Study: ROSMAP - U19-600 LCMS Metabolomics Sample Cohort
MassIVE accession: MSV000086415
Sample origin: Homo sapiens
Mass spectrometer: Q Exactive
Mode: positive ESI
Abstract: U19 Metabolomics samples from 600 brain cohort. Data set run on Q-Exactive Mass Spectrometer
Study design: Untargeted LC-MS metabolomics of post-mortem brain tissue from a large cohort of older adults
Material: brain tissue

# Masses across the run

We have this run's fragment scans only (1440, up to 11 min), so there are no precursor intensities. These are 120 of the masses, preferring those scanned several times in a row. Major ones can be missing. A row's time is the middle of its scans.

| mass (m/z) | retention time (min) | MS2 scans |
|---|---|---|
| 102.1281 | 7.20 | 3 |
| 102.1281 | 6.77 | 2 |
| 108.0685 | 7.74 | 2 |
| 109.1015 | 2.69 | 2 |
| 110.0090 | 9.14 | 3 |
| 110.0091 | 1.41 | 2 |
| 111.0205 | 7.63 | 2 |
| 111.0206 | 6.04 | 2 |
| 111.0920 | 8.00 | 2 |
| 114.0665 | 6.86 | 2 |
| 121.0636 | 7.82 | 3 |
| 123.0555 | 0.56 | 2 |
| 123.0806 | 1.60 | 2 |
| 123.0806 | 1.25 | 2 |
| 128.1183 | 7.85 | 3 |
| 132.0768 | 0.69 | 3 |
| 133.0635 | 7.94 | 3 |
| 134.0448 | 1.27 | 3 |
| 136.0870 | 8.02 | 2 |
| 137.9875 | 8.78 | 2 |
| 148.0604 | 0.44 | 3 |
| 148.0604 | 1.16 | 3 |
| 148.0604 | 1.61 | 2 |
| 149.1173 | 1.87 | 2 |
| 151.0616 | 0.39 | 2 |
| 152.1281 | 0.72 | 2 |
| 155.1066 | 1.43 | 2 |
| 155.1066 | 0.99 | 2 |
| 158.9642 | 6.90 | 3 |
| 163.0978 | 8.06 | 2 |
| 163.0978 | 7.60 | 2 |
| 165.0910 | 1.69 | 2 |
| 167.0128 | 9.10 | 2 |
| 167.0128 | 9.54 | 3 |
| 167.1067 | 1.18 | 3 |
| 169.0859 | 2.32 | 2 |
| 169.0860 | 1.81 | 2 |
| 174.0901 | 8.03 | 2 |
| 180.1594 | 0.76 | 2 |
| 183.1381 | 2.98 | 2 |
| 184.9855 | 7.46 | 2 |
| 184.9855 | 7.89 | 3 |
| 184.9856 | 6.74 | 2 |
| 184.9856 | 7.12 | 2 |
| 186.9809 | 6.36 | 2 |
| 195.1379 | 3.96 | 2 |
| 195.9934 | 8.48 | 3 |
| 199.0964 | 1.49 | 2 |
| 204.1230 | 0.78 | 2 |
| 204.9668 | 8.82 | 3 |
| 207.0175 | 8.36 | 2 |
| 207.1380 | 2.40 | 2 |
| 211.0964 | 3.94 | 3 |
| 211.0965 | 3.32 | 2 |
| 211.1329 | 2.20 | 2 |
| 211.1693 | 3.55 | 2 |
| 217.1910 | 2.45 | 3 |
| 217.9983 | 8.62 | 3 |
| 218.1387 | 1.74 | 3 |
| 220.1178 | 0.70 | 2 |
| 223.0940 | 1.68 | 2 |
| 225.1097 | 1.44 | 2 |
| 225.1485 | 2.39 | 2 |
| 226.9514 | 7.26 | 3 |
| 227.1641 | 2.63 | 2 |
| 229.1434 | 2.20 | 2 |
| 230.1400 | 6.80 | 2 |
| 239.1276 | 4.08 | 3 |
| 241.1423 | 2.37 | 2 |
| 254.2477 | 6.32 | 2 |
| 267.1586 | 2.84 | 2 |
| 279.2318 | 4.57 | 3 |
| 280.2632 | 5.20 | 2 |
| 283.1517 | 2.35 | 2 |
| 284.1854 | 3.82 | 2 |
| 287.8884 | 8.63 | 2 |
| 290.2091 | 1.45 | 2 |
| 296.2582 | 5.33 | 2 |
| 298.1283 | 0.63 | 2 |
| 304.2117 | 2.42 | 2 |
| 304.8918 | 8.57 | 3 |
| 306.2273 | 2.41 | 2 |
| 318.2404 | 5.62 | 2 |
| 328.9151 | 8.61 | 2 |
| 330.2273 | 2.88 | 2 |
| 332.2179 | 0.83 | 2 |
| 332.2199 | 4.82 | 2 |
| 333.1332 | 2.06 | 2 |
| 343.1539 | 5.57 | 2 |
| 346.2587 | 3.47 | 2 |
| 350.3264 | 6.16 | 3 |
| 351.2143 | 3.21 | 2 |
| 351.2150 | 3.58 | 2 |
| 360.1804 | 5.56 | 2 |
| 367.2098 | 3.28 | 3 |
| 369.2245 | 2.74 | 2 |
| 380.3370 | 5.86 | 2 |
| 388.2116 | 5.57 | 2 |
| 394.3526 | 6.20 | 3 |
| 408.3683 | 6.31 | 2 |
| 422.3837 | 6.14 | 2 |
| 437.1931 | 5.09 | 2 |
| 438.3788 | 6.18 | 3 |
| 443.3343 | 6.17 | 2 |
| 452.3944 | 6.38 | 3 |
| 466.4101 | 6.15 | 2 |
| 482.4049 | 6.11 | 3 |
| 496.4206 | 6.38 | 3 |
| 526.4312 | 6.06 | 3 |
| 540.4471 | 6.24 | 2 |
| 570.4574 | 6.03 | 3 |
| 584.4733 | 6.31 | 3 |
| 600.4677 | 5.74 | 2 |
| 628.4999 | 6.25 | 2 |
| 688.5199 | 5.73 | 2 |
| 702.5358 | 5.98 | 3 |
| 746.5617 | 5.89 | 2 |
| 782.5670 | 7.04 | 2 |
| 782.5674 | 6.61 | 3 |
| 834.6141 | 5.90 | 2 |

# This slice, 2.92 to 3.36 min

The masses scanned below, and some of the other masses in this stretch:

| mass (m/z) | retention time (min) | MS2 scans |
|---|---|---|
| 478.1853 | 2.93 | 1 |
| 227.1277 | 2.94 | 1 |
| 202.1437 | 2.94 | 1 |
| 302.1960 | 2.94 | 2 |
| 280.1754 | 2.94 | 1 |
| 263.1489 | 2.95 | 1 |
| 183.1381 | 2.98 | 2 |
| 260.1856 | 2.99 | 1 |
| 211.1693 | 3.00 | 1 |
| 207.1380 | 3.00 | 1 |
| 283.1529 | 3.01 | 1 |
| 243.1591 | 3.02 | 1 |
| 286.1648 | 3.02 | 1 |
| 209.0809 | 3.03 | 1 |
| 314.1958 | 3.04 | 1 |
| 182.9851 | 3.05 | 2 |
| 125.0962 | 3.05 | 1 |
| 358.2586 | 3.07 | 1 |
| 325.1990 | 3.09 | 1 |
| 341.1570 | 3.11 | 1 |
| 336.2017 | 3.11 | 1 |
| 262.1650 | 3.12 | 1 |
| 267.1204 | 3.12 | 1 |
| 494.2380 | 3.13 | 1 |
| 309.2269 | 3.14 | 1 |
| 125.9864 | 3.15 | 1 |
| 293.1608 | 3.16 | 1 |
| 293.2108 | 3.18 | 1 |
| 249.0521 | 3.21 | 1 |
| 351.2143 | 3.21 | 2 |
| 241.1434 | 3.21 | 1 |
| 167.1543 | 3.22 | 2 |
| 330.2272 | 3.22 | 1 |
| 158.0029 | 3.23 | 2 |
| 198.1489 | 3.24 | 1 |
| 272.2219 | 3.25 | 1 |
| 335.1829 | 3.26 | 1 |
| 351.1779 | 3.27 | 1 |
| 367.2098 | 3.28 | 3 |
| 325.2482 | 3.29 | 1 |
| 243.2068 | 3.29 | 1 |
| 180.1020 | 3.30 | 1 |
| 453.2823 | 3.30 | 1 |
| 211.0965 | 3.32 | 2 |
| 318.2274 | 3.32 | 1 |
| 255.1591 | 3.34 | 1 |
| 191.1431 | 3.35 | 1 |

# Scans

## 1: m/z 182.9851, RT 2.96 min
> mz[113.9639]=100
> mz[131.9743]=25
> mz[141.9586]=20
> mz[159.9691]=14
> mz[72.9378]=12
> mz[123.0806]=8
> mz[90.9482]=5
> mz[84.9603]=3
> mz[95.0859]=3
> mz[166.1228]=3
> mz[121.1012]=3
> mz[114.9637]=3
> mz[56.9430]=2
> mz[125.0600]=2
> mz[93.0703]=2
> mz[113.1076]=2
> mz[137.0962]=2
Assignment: Likely inorganic or metal-containing ion.

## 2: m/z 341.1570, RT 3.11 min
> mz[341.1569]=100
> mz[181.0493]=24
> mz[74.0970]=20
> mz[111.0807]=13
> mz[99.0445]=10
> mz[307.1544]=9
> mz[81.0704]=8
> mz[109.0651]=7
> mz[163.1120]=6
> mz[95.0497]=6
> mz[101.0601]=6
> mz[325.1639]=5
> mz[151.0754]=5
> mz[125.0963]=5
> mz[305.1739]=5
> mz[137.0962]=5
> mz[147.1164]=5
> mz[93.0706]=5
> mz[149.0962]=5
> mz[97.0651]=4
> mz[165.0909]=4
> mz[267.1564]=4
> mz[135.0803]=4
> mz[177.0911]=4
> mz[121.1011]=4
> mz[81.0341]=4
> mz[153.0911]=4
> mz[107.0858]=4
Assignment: Neutral losses: C2H2O3 to 267.1564. A weak lead: MG 12:2;O3, C15H26O7, [M+Na]+. Another ion of the same compound would help confirm this.

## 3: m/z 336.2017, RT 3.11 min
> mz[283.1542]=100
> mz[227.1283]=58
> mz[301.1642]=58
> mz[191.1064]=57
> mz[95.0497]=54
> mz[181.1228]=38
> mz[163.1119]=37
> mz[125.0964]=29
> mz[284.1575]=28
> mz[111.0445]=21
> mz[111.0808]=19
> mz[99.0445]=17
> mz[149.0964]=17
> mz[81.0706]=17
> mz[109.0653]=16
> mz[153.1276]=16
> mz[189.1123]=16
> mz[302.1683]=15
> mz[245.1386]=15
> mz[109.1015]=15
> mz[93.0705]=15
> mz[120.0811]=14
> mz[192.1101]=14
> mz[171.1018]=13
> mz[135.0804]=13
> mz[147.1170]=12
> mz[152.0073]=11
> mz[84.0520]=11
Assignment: Elutes with scan 2, and together they fit one molecule, C15H26O7, as [M+Na]+ there and [M+NH4]+ here. The ion is then C15H30NO7+.

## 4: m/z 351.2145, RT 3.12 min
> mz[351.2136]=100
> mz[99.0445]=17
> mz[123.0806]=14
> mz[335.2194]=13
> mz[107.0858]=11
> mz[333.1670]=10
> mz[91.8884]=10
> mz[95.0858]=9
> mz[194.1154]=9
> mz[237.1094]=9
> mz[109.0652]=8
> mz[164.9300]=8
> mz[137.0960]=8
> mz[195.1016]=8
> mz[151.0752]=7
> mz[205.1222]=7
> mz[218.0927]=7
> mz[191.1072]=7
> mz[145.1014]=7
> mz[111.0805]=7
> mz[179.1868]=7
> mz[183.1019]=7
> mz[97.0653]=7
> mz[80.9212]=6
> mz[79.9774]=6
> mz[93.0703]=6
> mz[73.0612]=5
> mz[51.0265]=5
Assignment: Likely formula C18H32O5 ([M+Na]+, ion C18H32NaO5+). Another ion of the same compound would help confirm this.

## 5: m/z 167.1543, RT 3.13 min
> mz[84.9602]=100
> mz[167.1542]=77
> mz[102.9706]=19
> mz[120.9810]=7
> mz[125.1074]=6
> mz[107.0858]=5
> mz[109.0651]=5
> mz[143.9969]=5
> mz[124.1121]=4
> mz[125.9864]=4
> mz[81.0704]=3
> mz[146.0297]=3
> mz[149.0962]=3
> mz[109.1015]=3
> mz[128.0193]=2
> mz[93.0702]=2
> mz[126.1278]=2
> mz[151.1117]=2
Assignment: Best ion formula, uncertain: C10H19N2+. This spectrum alone may not be enough to confirm it. Some main peaks are unassigned, so the spectrum may be mixed.

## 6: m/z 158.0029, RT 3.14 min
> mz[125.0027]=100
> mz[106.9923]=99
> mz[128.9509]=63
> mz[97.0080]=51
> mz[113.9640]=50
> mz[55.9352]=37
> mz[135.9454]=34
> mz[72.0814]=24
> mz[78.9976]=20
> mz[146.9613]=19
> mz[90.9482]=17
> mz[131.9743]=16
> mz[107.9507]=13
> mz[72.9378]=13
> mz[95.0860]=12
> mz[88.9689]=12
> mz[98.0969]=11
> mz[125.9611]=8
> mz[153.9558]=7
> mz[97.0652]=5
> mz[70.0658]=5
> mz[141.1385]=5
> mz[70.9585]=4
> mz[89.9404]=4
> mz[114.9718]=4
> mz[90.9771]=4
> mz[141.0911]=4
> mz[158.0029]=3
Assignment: Probably not a sample metabolite as such: iron adduct ion, FeC5H10O2+. A better scan would help confirm this.

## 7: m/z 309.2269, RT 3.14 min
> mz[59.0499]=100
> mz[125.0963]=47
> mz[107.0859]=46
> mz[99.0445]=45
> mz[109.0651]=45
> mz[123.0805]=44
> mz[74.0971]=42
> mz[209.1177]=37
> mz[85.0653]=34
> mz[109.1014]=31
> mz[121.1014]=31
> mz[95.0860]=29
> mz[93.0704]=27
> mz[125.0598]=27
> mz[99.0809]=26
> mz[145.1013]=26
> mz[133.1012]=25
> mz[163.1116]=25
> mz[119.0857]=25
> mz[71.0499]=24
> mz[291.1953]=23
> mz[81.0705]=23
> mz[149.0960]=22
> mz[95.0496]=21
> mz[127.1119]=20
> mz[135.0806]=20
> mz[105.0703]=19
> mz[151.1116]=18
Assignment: Likely formula C15H32O6 ([M+H]+, ion C15H33O6+).

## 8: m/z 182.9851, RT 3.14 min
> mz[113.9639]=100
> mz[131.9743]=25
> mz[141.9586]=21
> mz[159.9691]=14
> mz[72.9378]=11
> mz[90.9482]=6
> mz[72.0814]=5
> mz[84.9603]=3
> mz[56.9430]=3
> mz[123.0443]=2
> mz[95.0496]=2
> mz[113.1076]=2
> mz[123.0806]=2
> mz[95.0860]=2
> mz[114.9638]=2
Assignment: Likely inorganic or metal-containing ion.

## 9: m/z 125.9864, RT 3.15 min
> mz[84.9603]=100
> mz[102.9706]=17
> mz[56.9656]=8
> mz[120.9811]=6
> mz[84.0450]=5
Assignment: Probably not a sample metabolite as such: calcium adduct ion, CaC3H4NO2+.

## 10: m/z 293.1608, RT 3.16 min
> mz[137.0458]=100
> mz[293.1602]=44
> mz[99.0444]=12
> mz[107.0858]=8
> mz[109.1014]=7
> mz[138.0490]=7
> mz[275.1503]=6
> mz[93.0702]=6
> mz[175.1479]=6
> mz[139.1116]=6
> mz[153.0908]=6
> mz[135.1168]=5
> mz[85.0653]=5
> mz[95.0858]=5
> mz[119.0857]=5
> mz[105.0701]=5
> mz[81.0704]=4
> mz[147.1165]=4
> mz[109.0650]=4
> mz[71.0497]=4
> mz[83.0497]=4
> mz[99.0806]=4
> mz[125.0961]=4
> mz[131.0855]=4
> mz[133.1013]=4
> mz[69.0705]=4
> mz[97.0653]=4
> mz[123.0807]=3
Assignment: Best formula C14H20N4O3 as [M+H]+; not identified further.

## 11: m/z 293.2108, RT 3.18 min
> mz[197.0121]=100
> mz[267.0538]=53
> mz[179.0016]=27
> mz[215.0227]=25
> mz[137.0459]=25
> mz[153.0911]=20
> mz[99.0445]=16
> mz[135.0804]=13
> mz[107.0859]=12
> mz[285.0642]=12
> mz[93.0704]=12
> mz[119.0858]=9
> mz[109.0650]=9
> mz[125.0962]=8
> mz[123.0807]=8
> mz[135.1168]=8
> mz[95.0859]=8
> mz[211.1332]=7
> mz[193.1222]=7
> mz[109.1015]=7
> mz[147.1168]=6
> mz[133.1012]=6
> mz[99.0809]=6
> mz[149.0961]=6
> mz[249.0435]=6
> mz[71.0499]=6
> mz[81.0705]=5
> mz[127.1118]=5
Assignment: Best ion formula, uncertain: C18H29O3+. Some main peaks are unassigned, so the spectrum may be mixed.

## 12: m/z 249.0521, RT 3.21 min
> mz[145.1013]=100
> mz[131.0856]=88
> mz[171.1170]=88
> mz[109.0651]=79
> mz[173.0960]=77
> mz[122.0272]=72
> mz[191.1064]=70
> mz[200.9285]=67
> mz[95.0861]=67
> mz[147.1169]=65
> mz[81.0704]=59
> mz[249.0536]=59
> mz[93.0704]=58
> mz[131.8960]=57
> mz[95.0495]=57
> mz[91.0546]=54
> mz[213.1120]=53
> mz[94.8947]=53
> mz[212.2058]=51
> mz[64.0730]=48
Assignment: Best ion formula, uncertain: C14H10NaO3+. A better scan would help confirm this. Some main peaks are unassigned, so the spectrum may be mixed.

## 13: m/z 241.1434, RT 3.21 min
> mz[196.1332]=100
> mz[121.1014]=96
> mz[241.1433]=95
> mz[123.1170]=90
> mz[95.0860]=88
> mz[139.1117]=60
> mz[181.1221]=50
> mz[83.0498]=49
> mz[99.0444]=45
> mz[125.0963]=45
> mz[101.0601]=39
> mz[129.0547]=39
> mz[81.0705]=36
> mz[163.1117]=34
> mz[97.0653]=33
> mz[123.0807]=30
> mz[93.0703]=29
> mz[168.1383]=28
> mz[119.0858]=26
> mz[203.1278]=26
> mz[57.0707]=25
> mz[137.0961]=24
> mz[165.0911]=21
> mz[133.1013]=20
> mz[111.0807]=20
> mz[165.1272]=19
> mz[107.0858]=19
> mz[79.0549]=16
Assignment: Neutral losses: C2H4O2 to 181.1221, C6H10O4 to 95.0860. Best ion formula, uncertain: C13H21O4+.
Chance of each structure for C13H20O4 [M+H]+:
bis(prop-2-enyl) heptanedioate, C=CCOC(=O)CCCCCC(=O)OCC=C, p=4%
C#CCOC(=O)CCCCCCCCC(=O)O (in silico), p=3%
9-acetyloxynona-2,7-dienyl acetate, CC(=O)OCC=CCCCC=CCOC(C)=O, p=3%
not listed, p=90%

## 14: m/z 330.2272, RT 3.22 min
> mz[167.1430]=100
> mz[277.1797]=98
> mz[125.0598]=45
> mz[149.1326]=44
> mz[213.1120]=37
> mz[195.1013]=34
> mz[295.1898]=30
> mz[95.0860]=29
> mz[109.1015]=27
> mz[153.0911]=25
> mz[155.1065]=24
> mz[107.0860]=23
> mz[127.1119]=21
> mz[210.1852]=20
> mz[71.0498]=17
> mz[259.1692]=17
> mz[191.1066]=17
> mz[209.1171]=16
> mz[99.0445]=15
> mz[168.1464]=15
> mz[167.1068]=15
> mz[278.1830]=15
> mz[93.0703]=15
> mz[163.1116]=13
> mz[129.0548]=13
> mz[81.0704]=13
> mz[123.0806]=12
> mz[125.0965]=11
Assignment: Neutral losses: H2O + NH3 to 295.1898. Likely formula C17H28O5 ([M+NH4]+, ion C17H32NO5+).

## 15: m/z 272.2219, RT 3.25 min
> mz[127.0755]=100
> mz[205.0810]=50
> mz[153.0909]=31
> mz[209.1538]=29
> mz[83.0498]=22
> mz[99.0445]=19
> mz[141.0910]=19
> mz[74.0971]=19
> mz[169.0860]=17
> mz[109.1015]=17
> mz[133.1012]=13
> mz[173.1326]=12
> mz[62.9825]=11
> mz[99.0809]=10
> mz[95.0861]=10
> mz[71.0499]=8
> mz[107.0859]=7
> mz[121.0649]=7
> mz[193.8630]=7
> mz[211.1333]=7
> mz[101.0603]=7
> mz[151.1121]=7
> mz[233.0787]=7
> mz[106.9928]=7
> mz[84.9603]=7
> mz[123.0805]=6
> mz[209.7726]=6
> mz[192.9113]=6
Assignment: Best ion formula, uncertain: C15H30NO3+.

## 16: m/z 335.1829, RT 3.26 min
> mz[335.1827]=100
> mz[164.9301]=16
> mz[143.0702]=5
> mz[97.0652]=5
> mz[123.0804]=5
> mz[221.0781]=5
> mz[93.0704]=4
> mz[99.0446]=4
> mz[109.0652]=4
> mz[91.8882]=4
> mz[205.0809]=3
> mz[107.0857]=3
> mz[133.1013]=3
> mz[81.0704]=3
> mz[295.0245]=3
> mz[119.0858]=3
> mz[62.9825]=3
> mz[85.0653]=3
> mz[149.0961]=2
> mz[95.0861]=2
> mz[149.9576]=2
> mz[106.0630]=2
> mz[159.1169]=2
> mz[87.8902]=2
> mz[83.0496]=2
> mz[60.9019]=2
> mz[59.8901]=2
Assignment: Comes out with scan 14, and the two masses fit one molecule, C17H28O5, as [M+NH4]+ there and [M+Na]+ here. So this ion is probably C17H28NaO5+.

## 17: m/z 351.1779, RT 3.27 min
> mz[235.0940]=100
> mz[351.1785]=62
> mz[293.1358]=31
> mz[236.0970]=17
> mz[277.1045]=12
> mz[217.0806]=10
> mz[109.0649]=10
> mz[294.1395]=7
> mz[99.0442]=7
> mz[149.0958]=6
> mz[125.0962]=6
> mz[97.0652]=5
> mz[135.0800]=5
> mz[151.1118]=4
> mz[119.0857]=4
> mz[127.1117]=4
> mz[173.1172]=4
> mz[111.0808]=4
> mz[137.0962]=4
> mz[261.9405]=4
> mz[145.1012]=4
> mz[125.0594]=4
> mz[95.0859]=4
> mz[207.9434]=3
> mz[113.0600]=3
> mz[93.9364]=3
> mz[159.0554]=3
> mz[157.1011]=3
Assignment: Likely formula C17H28O6 ([M+Na]+, ion C17H28NaO6+).

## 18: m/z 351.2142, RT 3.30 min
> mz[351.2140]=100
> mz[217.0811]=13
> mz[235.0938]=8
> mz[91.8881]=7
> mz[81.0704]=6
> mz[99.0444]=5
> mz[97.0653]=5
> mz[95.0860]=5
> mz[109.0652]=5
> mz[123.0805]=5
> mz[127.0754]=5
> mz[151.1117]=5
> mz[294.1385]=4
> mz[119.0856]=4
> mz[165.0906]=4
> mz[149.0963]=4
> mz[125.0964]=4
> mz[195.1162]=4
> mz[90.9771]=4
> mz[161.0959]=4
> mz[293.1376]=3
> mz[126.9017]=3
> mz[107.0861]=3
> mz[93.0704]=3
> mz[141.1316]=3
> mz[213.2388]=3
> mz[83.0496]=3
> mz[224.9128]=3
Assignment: Best ion formula, uncertain: C18H32NaO5+. Another ion of the same compound would help confirm this.

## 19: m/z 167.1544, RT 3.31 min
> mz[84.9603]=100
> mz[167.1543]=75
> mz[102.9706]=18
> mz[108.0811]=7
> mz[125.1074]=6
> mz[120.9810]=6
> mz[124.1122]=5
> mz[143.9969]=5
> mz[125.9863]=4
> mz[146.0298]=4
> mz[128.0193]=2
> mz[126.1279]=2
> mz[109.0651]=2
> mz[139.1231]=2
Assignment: Best ion formula, uncertain: C10H19N2+. This spectrum alone may not be enough to confirm it. Some main peaks are unassigned, so the spectrum may be mixed.

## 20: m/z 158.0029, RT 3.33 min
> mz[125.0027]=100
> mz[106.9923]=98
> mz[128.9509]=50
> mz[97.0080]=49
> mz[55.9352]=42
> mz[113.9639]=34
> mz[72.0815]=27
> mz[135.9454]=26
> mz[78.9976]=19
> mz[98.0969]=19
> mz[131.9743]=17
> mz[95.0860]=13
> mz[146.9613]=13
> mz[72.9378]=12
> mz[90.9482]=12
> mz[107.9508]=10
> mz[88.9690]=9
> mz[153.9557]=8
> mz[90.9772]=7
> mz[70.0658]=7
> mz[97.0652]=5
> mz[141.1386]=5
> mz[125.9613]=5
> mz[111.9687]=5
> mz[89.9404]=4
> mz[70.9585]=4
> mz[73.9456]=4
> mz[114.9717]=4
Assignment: Unknown.

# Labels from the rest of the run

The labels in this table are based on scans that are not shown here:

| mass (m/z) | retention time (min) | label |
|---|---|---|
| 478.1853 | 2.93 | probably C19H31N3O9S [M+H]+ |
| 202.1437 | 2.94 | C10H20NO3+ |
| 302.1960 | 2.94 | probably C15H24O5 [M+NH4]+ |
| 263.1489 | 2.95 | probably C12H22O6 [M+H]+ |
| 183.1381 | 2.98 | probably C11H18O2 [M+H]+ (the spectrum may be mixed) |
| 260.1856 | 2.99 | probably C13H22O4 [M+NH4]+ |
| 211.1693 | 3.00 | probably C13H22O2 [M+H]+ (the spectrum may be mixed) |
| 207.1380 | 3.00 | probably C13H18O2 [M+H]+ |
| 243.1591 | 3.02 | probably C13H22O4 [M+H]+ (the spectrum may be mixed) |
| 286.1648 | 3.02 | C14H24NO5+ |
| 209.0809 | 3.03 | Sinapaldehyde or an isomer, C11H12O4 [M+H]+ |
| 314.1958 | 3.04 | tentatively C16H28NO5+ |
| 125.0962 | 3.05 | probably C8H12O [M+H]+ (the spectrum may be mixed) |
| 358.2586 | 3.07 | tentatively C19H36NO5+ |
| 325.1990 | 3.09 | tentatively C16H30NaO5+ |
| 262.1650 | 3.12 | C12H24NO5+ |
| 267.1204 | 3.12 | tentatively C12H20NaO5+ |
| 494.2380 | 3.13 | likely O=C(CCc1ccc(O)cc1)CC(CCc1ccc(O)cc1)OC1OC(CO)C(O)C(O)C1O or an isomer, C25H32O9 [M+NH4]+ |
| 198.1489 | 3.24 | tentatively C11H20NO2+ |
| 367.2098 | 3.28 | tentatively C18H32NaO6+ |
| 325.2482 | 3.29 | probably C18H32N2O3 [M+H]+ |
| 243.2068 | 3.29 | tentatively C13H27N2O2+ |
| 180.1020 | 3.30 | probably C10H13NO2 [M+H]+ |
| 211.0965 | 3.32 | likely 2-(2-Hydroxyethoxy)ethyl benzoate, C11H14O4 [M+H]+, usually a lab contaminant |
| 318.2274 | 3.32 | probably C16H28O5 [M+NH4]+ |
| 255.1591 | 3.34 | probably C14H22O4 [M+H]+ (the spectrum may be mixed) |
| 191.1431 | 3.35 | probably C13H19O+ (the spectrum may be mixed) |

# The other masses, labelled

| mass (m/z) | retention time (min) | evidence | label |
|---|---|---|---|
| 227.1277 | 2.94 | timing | probably [M+H-2H2O]+ of the molecule that gives 263.1489 (C12H22O6) |
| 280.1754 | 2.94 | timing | probably [M+NH4]+ of the molecule that gives 263.1489 (C12H22O6) |
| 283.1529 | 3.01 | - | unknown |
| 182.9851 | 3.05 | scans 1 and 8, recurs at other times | probably an inorganic or metal-containing ion (perhaps background, or a peak's tail) |
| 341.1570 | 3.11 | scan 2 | tentatively MG 12:2;O3, C15H26O7 [M+Na]+ |
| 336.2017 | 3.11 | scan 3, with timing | probably [M+NH4]+ of the molecule that gives 341.1570 (tentatively MG 12:2;O3) |
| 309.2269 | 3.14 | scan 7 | probably C15H32O6 [M+H]+ |
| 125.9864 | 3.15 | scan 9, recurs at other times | probably a calcium adduct ion (perhaps background, or a peak's tail) |
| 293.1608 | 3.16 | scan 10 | probably C14H20N4O3 [M+H]+ |
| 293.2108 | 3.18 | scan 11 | tentatively C18H29O3+ (the spectrum may be mixed) |
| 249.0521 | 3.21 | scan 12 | tentatively C14H10NaO3+ (the spectrum may be mixed) |
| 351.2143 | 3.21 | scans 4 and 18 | probably C18H32O5 [M+Na]+ |
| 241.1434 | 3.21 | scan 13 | tentatively C13H21O4+ |
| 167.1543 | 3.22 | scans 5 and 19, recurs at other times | tentatively C10H19N2+ (the spectrum may be mixed) (perhaps background, or a peak's tail) |
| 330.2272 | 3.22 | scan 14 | probably C17H28O5 [M+NH4]+ |
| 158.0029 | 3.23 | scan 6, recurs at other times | probably an iron adduct ion (perhaps background, or a peak's tail) |
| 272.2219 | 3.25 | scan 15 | tentatively C15H30NO3+ |
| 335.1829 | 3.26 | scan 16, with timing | probably [M+Na]+ of the molecule that gives 330.2272 (C17H28O5) |
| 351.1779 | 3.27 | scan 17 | probably C17H28O6 [M+Na]+ |
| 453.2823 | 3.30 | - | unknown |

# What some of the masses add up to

- At 2.95 min, 3 masses probably come from one molecule, C12H22O6: 263.1489 [M+H]+, 280.1754 [M+NH4]+ and 227.1277 [M+H-2H2O]+.
- At 3.11 min, 2 masses probably come from one molecule, tentatively MG 12:2;O3 (C15H26O7): 341.1570 [M+Na]+ and 336.2017 [M+NH4]+.
- At 3.22 min, 2 masses probably come from one molecule, C17H28O5: 330.2272 [M+NH4]+ and 335.1829 [M+Na]+.